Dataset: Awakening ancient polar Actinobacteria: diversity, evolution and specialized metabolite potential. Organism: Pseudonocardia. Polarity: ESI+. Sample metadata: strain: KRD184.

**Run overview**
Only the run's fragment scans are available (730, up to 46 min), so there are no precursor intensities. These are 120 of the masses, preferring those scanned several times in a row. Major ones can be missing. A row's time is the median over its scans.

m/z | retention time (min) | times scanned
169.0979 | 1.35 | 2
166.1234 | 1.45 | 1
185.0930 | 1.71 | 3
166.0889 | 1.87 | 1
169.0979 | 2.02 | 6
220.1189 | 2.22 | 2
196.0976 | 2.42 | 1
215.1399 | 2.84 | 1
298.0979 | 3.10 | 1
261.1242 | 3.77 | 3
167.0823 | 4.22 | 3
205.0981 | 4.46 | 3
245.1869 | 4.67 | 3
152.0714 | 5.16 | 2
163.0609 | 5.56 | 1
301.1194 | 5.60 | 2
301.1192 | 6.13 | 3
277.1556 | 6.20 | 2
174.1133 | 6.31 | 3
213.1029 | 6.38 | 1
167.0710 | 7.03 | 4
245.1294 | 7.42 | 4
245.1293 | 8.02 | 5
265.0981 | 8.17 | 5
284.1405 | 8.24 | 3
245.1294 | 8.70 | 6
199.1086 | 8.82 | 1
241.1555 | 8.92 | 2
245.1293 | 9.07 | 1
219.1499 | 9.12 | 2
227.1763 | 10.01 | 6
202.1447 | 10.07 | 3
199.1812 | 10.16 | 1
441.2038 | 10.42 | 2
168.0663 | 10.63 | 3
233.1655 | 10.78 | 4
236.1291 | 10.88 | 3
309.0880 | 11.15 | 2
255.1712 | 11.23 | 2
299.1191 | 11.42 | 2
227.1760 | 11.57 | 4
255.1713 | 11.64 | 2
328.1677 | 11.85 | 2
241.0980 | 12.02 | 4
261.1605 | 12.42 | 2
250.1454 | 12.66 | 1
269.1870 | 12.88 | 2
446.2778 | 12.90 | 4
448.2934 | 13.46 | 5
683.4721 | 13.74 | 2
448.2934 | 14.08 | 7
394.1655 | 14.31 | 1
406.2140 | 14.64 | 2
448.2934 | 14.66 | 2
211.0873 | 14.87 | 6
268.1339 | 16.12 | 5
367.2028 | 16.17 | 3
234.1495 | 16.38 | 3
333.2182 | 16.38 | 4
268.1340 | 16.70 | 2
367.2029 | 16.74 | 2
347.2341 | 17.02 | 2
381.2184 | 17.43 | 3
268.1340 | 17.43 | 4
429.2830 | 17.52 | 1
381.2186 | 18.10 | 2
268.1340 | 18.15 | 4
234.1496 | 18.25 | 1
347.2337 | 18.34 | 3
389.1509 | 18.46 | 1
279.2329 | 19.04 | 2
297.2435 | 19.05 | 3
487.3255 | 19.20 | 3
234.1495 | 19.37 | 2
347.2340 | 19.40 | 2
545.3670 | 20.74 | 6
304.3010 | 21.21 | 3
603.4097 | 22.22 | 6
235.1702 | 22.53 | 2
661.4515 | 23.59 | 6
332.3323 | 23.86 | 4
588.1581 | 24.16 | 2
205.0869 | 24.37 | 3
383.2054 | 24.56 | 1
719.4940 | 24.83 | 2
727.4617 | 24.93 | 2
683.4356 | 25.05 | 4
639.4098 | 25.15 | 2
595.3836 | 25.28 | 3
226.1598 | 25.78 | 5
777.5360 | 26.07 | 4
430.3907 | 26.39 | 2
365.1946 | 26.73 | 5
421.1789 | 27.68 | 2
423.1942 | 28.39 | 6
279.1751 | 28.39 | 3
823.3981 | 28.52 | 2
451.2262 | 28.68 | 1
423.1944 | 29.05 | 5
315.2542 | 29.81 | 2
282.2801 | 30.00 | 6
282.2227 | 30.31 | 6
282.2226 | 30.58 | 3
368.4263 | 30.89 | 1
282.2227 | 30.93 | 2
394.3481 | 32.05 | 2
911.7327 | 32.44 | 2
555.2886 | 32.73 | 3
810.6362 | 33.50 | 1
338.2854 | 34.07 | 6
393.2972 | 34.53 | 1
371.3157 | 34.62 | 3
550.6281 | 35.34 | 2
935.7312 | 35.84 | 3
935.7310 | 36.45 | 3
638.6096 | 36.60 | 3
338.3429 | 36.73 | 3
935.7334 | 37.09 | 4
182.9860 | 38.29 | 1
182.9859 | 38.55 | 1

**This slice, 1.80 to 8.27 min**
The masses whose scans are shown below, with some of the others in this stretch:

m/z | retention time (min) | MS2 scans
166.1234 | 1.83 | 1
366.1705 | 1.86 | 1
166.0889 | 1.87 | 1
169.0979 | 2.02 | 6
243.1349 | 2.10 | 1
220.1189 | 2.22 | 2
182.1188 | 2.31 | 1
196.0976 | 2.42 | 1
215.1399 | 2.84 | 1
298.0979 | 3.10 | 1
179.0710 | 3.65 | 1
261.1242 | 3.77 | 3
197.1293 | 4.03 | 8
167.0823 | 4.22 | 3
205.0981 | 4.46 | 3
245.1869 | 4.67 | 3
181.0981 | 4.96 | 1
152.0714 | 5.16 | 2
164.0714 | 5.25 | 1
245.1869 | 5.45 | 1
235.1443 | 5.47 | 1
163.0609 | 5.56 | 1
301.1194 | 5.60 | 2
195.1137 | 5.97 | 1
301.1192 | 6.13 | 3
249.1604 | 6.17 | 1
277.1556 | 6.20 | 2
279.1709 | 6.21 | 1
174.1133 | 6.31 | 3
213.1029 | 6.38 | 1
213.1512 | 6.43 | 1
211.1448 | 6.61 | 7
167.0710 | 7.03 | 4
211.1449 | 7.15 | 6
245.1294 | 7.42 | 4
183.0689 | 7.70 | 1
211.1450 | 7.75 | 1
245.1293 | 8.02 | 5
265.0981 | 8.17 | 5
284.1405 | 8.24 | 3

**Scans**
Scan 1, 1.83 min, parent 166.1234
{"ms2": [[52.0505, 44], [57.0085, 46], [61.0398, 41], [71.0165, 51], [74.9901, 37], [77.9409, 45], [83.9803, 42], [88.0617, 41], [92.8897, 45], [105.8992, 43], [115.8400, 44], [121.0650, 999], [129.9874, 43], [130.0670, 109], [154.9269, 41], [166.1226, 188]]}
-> Ion formula C10H16NO+; adduct and structure open. Estimated probability 0.96.
Peaks:
  121.0650: C8H9O+
  166.1226: C10H16NO+ (precursor)

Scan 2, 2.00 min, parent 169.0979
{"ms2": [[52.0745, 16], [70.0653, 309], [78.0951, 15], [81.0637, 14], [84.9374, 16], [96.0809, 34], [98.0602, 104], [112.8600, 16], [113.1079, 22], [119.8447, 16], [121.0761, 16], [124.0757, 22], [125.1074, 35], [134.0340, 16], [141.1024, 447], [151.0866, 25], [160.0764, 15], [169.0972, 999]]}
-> Ion formula C8H13N2O2+; adduct and structure open. Estimated probability 1.00. Likely class: Carboxylic acids and derivatives.
Peaks:
  70.0653: C4H8N+
  96.0809: C6H10N+
  98.0602: C5H8NO+
  113.1079: C6H13N2+
  124.0757: C7H10NO+
  125.1074: C7H13N2+
  141.1024: C7H13N2O+
  151.0866: C8H11N2O+
  169.0972: C8H13N2O2+ (precursor)

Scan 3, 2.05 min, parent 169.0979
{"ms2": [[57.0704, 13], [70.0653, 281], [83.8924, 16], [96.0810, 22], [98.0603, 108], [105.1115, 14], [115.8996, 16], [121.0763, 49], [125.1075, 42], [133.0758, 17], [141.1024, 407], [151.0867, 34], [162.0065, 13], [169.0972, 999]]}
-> Ion formula C8H13N2O2+; adduct and structure open. Estimated probability 1.00. Likely class: Carboxylic acids and derivatives.
Peaks:
  70.0653: C4H8N+
  96.0810: C6H10N+
  98.0603: C5H8NO+
  121.0763: C7H9N2+
  125.1075: C7H13N2+
  133.0758: C8H9N2+
  141.1024: C7H13N2O+
  151.0867: C8H11N2O+
  169.0972: C8H13N2O2+ (precursor)

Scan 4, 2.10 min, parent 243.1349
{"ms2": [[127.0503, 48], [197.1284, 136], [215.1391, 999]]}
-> Ion C11H19N2O4+, likely [M+H]+ of C11H18N2O4; structure open. Estimated probability 0.72.
Peaks:
  127.0503: C5H7N2O2+
  197.1284: C10H17N2O2+
  215.1391: C10H19N2O3+
Chance of each structure for C11H18N2O4 [M+H]+:
  26% CC(C)CC1NC(=O)C(CCC(=O)O)NC1=O
  74% not listed

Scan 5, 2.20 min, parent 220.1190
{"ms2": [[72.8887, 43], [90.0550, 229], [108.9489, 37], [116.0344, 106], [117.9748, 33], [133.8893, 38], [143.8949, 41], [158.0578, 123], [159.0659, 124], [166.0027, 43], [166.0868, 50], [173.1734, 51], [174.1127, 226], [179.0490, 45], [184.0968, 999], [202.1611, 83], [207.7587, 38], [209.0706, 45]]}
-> pantothenic acid, CC(C)(CO)C(O)C(=O)NCCC(=O)O or a close isomer (C9H17NO5, [M+H]+). Estimated probability 0.93.
Peaks:
  90.0550: C3H8NO2+
  116.0344: C4H6NO3+
  159.0659: C7H11O4+
  166.0868: C9H12NO2+
  174.1127: C8H16NO3+
  184.0968: C9H14NO3+
Chance of each structure for C9H17NO5 [M+H]+:
  43% pantothenic acid, CC(C)(CO)C(O)C(=O)NCCC(=O)O
  57% not listed

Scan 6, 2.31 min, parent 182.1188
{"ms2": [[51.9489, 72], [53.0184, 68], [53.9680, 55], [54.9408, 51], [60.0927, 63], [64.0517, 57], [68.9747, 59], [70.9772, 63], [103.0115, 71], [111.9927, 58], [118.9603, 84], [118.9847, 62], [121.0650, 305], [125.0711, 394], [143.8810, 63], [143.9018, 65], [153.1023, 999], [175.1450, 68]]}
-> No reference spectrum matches. No confident formula. Low-mass fragments fit 121.0650 C8H9O+.

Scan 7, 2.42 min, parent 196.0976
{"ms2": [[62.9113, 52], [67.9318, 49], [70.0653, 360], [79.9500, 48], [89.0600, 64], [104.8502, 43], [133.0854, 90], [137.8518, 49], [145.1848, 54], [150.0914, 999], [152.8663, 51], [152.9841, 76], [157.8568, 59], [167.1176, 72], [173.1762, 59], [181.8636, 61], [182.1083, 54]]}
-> Ion C10H14NO3+, likely [M+H]+ of C10H13NO3; structure open. Estimated probability 0.90.
Peaks:
  70.0653: C4H8N+
  89.0600: C4H9O2+
  150.0914: C9H12NO+
Chance of each structure for C10H13NO3 [M+H]+:
  24% alpha-Methyl-m-tyrosine, CC(N)(Cc1cccc(O)c1)C(=O)O
  76% not listed

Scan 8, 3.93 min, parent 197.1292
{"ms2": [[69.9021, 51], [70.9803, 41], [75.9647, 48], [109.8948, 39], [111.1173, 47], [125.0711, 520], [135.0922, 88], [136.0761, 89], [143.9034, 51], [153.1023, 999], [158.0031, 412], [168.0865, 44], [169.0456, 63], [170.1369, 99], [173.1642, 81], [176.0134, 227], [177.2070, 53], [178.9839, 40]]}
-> Ion formula C10H17N2O2+; adduct and structure open. Estimated probability 0.98.
Peaks:
  111.1173: C8H15+
  125.0711: C6H9N2O+
  135.0922: C8H11N2+
  136.0761: C8H10NO+
  153.1023: C8H13N2O+

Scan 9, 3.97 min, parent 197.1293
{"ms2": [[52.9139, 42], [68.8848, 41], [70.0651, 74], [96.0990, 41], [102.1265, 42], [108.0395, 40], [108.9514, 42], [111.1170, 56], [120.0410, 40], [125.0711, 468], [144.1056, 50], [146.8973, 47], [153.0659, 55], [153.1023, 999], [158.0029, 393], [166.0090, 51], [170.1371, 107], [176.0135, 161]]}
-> Ion formula C10H17N2O2+; adduct and structure open. Estimated probability 0.98.
Peaks:
  70.0651: C4H8N+
  111.1170: C8H15+
  125.0711: C6H9N2O+
  153.0659: C7H9N2O2+
  153.1023: C8H13N2O+

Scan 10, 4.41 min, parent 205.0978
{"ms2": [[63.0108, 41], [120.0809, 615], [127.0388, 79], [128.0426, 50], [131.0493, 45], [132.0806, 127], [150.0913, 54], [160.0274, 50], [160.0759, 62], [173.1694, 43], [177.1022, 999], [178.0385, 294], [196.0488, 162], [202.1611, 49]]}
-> Ion C11H13N2O2+, likely [M+H]+ of C11H12N2O2; structure open. Estimated probability 0.87.
Peaks:
  120.0809: C8H10N+
  131.0493: C9H7O+
  132.0806: C9H10N+
  150.0913: C9H12NO+
  160.0759: C10H10NO+
  177.1022: C10H13N2O+

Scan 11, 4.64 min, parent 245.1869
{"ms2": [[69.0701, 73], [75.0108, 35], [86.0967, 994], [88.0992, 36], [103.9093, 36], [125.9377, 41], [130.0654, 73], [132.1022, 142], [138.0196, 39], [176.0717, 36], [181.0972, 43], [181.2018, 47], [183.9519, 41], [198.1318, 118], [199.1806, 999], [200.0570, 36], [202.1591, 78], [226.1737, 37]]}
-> Ion C12H25N2O3+, likely [M+H]+ of C12H24N2O3; structure open. Estimated probability 0.97. Likely class: Carboxylic acids and derivatives.
Peaks:
  69.0701: C5H9+
  86.0967: C5H12N+
  130.0654: C9H8N+
  132.1022: C6H14NO2+
  199.1806: C11H23N2O+
Chance of each structure for C12H24N2O3 [M+H]+:
  7% H-Leu-Ile-OH, CCC(C)C(NC(=O)C(N)CC(C)C)C(=O)O
  7% Isoleucylisoleucine, CCC(C)C(N)C(=O)NC(C(=O)O)C(C)CC
  5% Leucylleucine, CC(C)CC(N)C(=O)NC(CC(C)C)C(=O)O
  4% H-Ile-Leu-OH, CCC(C)C(N)C(=O)NC(CC(C)C)C(=O)O
  77% not listed

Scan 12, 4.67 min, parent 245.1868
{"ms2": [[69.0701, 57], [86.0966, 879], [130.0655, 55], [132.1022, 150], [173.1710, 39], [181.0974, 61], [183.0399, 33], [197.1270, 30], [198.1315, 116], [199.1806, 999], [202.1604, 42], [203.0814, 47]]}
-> Ion C12H25N2O3+, likely [M+H]+ of C12H24N2O3; structure open. Estimated probability 0.98. Likely class: Carboxylic acids and derivatives.
Peaks:
  69.0701: C5H9+
  86.0966: C5H12N+
  130.0655: C9H8N+
  132.1022: C6H14NO2+
  199.1806: C11H23N2O+
Chance of each structure for C12H24N2O3 [M+H]+:
  7% H-Leu-Ile-OH, CCC(C)C(NC(=O)C(N)CC(C)C)C(=O)O
  7% Isoleucylisoleucine, CCC(C)C(N)C(=O)NC(C(=O)O)C(C)CC
  5% Leucylleucine, CC(C)CC(N)C(=O)NC(CC(C)C)C(=O)O
  4% H-Ile-Leu-OH, CCC(C)C(N)C(=O)NC(CC(C)C)C(=O)O
  77% not listed

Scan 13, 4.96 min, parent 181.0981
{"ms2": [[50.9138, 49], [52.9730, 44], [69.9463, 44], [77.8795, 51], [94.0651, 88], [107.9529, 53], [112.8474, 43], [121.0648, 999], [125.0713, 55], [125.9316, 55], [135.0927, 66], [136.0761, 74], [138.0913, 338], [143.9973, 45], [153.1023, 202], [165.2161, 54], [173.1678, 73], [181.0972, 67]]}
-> Ion formula C9H13N2O2+; adduct and structure open. Estimated probability 1.00.
Peaks:
  94.0651: C6H8N+
  121.0648: C8H9O+
  125.0713: C6H9N2O+
  135.0927: C8H11N2+
  136.0761: C8H10NO+
  138.0913: C8H12NO+
  153.1023: C8H13N2O+
  181.0972: C9H13N2O2+ (precursor)

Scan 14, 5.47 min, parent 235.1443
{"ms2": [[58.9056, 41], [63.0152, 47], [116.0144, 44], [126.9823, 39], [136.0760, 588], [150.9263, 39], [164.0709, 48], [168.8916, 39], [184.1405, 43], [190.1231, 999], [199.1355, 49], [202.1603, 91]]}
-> Ion C13H19N2O2+, likely [M+H]+ of C13H18N2O2; structure open. Estimated probability 0.92.
Peaks:
  136.0760: C8H10NO+
  164.0709: C9H10NO2+
  190.1231: C12H16NO+
Chance of each structure for C13H18N2O2 [M+H]+:
  12% 2-(4-methoxyphenyl)-2-pyrrolidin-1-ylacetamide, COc1ccc(C(C(N)=O)N2CCCC2)cc1
  88% not listed

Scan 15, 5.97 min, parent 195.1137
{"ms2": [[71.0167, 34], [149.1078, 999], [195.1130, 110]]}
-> Ion C10H15N2O2+, likely [M+H]+ of C10H14N2O2; structure open. Estimated probability 0.96.
Peaks:
  149.1078: C9H13N2+
  195.1130: C10H15N2O2+ (precursor)
Chance of each structure for C10H14N2O2 [M+H]+:
  13% 3-ethyl-4-(1H-imidazol-5-ylmethyl)oxolan-2-one, CCC1C(=O)OCC1Cc1cnc[nH]1
  4% CC1CCCn2c(CC(=O)O)cnc21
  83% not listed

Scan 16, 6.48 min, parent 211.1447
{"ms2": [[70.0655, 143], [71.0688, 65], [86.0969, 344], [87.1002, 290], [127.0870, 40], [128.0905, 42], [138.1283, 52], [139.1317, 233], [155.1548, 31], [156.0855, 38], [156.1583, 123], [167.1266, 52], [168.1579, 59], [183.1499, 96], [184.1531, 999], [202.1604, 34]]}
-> Ion C11H19N2O2+, likely [M+H]+ of C11H18N2O2; structure open. Much of the strong signal is not assigned to this ion.

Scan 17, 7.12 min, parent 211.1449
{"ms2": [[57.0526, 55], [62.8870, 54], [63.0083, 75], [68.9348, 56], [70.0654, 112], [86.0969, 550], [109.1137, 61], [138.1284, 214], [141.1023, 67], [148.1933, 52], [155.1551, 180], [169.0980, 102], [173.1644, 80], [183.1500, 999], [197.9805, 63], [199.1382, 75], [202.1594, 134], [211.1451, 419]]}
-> Ion formula C11H19N2O2+; adduct and structure open. Estimated probability 1.00. Likely class: Carboxylic acids and derivatives.
Peaks:
  70.0654: C4H8N+
  86.0969: C5H12N+
  138.1284: C9H16N+
  141.1023: C7H13N2O+
  155.1551: C9H19N2+
  169.0980: C8H13N2O2+
  183.1500: C10H19N2O+
  211.1451: C11H19N2O2+ (precursor)
Chance of each structure for C11H18N2O2 [M+H]+:
  21% Cyclo(proline-leucine), CC(C)CC1NC(=O)C2CCCN2C1=O
  79% not listed

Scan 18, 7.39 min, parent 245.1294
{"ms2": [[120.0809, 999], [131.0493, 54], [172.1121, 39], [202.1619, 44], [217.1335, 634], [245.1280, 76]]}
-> cyclo(L-Phe-D-Pro), O=C1NC(Cc2ccccc2)C(=O)N2CCCC12 or a close isomer (C14H16N2O2, [M+H]+). Estimated probability 0.94. Likely class: Carboxylic acids and derivatives.
Peaks:
  120.0809: C8H10N+
  131.0493: C9H7O+
  217.1335: C13H17N2O+
  245.1280: C14H17N2O2+ (precursor)

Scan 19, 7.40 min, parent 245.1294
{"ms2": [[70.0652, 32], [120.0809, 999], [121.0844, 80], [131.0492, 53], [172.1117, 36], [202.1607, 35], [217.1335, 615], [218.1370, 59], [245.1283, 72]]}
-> cyclo(L-Phe-D-Pro), O=C1NC(Cc2ccccc2)C(=O)N2CCCC12 or a close isomer (C14H16N2O2, [M+H]+). Estimated probability 0.95.
Peaks:
  120.0809: C8H10N+
  131.0492: C9H7O+
  217.1335: C13H17N2O+
  245.1283: C14H17N2O2+ (precursor)

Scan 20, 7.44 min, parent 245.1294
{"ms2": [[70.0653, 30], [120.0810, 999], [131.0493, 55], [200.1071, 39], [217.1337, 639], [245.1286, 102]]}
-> cyclo(L-Phe-D-Pro), O=C1NC(Cc2ccccc2)C(=O)N2CCCC12 or a close isomer (C14H16N2O2, [M+H]+). Estimated probability 0.96. Likely class: Carboxylic acids and derivatives.
Peaks:
  120.0810: C8H10N+
  131.0493: C9H7O+
  217.1337: C13H17N2O+
  245.1286: C14H17N2O2+ (precursor)

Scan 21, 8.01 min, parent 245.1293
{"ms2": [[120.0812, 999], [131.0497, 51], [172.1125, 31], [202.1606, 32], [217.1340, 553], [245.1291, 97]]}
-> cyclo(L-Phe-D-Pro), O=C1NC(Cc2ccccc2)C(=O)N2CCCC12 or a close isomer (C14H16N2O2, [M+H]+). Estimated probability 0.95.
Peaks:
  120.0812: C8H10N+
  131.0497: C9H7O+
  217.1340: C13H17N2O+
  245.1291: C14H17N2O2+ (precursor)

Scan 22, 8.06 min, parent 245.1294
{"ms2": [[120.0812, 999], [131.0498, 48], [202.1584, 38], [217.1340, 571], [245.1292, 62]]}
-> Ion formula C14H17N2O2+; adduct and structure open. Estimated probability 1.00. Likely class: Carboxylic acids and derivatives.
Peaks:
  120.0812: C8H10N+
  131.0498: C9H7O+
  217.1340: C13H17N2O+
  245.1292: C14H17N2O2+ (precursor)

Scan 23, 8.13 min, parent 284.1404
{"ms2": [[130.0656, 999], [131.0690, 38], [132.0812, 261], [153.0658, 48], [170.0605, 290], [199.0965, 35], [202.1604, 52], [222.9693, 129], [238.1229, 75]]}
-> Formula C16H17N3O2, ion [M+H]+. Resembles cyclo(L-Trp-L-Pro) (O=C1NC(Cc2c[nH]c3ccccc23)C(=O)N2CCCC12) but not peak for peak; possibly an isomer.
Peaks:
  130.0656: C9H8N+
  132.0812: C9H10N+
  153.0658: C7H9N2O2+
  170.0605: C11H8NO+

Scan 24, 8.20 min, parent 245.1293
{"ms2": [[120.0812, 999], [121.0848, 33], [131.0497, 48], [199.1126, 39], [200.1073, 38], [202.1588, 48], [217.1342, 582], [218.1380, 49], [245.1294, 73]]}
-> cyclo(L-Phe-D-Pro), O=C1NC(Cc2ccccc2)C(=O)N2CCCC12 or a close isomer (C14H16N2O2, [M+H]+). Estimated probability 0.94. Likely class: Carboxylic acids and derivatives.
Peaks:
  120.0812: C8H10N+
  131.0497: C9H7O+
  217.1342: C13H17N2O+
  245.1294: C14H17N2O2+ (precursor)

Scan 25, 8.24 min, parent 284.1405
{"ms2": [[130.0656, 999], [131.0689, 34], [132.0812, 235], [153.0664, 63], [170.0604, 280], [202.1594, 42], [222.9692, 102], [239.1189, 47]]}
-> [M+H]+ of C16H17N3O2. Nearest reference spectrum cyclo(L-Trp-L-Pro), O=C1NC(Cc2c[nH]c3ccccc23)C(=O)N2CCCC12; the fit is partial, so an isomer is as likely. Compound class: Organic acids and derivatives / Carboxylic acids and derivatives.
Peaks:
  130.0656: C9H8N+
  132.0812: C9H10N+
  153.0664: C7H9N2O2+
  170.0604: C11H8NO+
  239.1189: C15H15N2O+

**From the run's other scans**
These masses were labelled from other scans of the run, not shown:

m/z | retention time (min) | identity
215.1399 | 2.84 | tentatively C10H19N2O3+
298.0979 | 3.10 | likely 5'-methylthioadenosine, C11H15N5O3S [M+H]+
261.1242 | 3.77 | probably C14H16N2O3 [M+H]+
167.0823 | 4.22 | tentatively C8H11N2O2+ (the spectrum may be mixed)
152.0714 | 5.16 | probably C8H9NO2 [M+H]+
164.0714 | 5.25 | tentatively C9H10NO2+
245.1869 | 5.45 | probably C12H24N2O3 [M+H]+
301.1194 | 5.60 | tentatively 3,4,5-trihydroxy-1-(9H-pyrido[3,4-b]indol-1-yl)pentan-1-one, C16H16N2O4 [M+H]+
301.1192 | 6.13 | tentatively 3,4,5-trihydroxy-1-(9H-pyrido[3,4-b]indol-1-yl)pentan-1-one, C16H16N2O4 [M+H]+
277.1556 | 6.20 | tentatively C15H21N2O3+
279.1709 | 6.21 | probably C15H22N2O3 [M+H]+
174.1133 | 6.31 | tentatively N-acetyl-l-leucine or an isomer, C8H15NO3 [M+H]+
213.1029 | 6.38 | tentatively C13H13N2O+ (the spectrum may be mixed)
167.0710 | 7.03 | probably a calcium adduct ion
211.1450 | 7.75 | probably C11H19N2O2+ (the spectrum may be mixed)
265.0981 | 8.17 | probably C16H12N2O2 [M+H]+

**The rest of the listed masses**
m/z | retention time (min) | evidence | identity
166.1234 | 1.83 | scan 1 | C10H16NO+
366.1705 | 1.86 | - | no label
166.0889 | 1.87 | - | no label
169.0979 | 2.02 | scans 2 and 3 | C8H13N2O2+
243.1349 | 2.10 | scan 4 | probably C11H18N2O4 [M+H]+
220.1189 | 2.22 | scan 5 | pantothenic acid or an isomer, C9H17NO5 [M+H]+
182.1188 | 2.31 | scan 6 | no label
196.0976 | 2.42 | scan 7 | probably C10H13NO3 [M+H]+
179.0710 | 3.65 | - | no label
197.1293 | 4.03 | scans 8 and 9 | C10H17N2O2+
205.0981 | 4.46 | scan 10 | probably C11H12N2O2 [M+H]+
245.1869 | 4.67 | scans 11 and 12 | probably C12H24N2O3 [M+H]+
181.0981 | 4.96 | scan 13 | C9H13N2O2+
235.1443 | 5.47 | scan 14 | probably C13H18N2O2 [M+H]+
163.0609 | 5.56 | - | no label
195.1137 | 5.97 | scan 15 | probably C10H14N2O2 [M+H]+
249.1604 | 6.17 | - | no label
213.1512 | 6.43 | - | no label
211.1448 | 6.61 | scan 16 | probably C11H18N2O2 [M+H]+ (the spectrum may be mixed)
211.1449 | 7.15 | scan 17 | C11H19N2O2+
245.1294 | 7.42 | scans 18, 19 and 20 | cyclo(L-Phe-D-Pro) or an isomer, C14H16N2O2 [M+H]+
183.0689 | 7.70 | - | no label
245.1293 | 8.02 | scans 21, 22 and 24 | cyclo(L-Phe-D-Pro) or an isomer, C14H16N2O2 [M+H]+
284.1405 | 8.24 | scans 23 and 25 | tentatively cyclo(L-Trp-L-Pro) or an isomer, C16H17N3O2 [M+H]+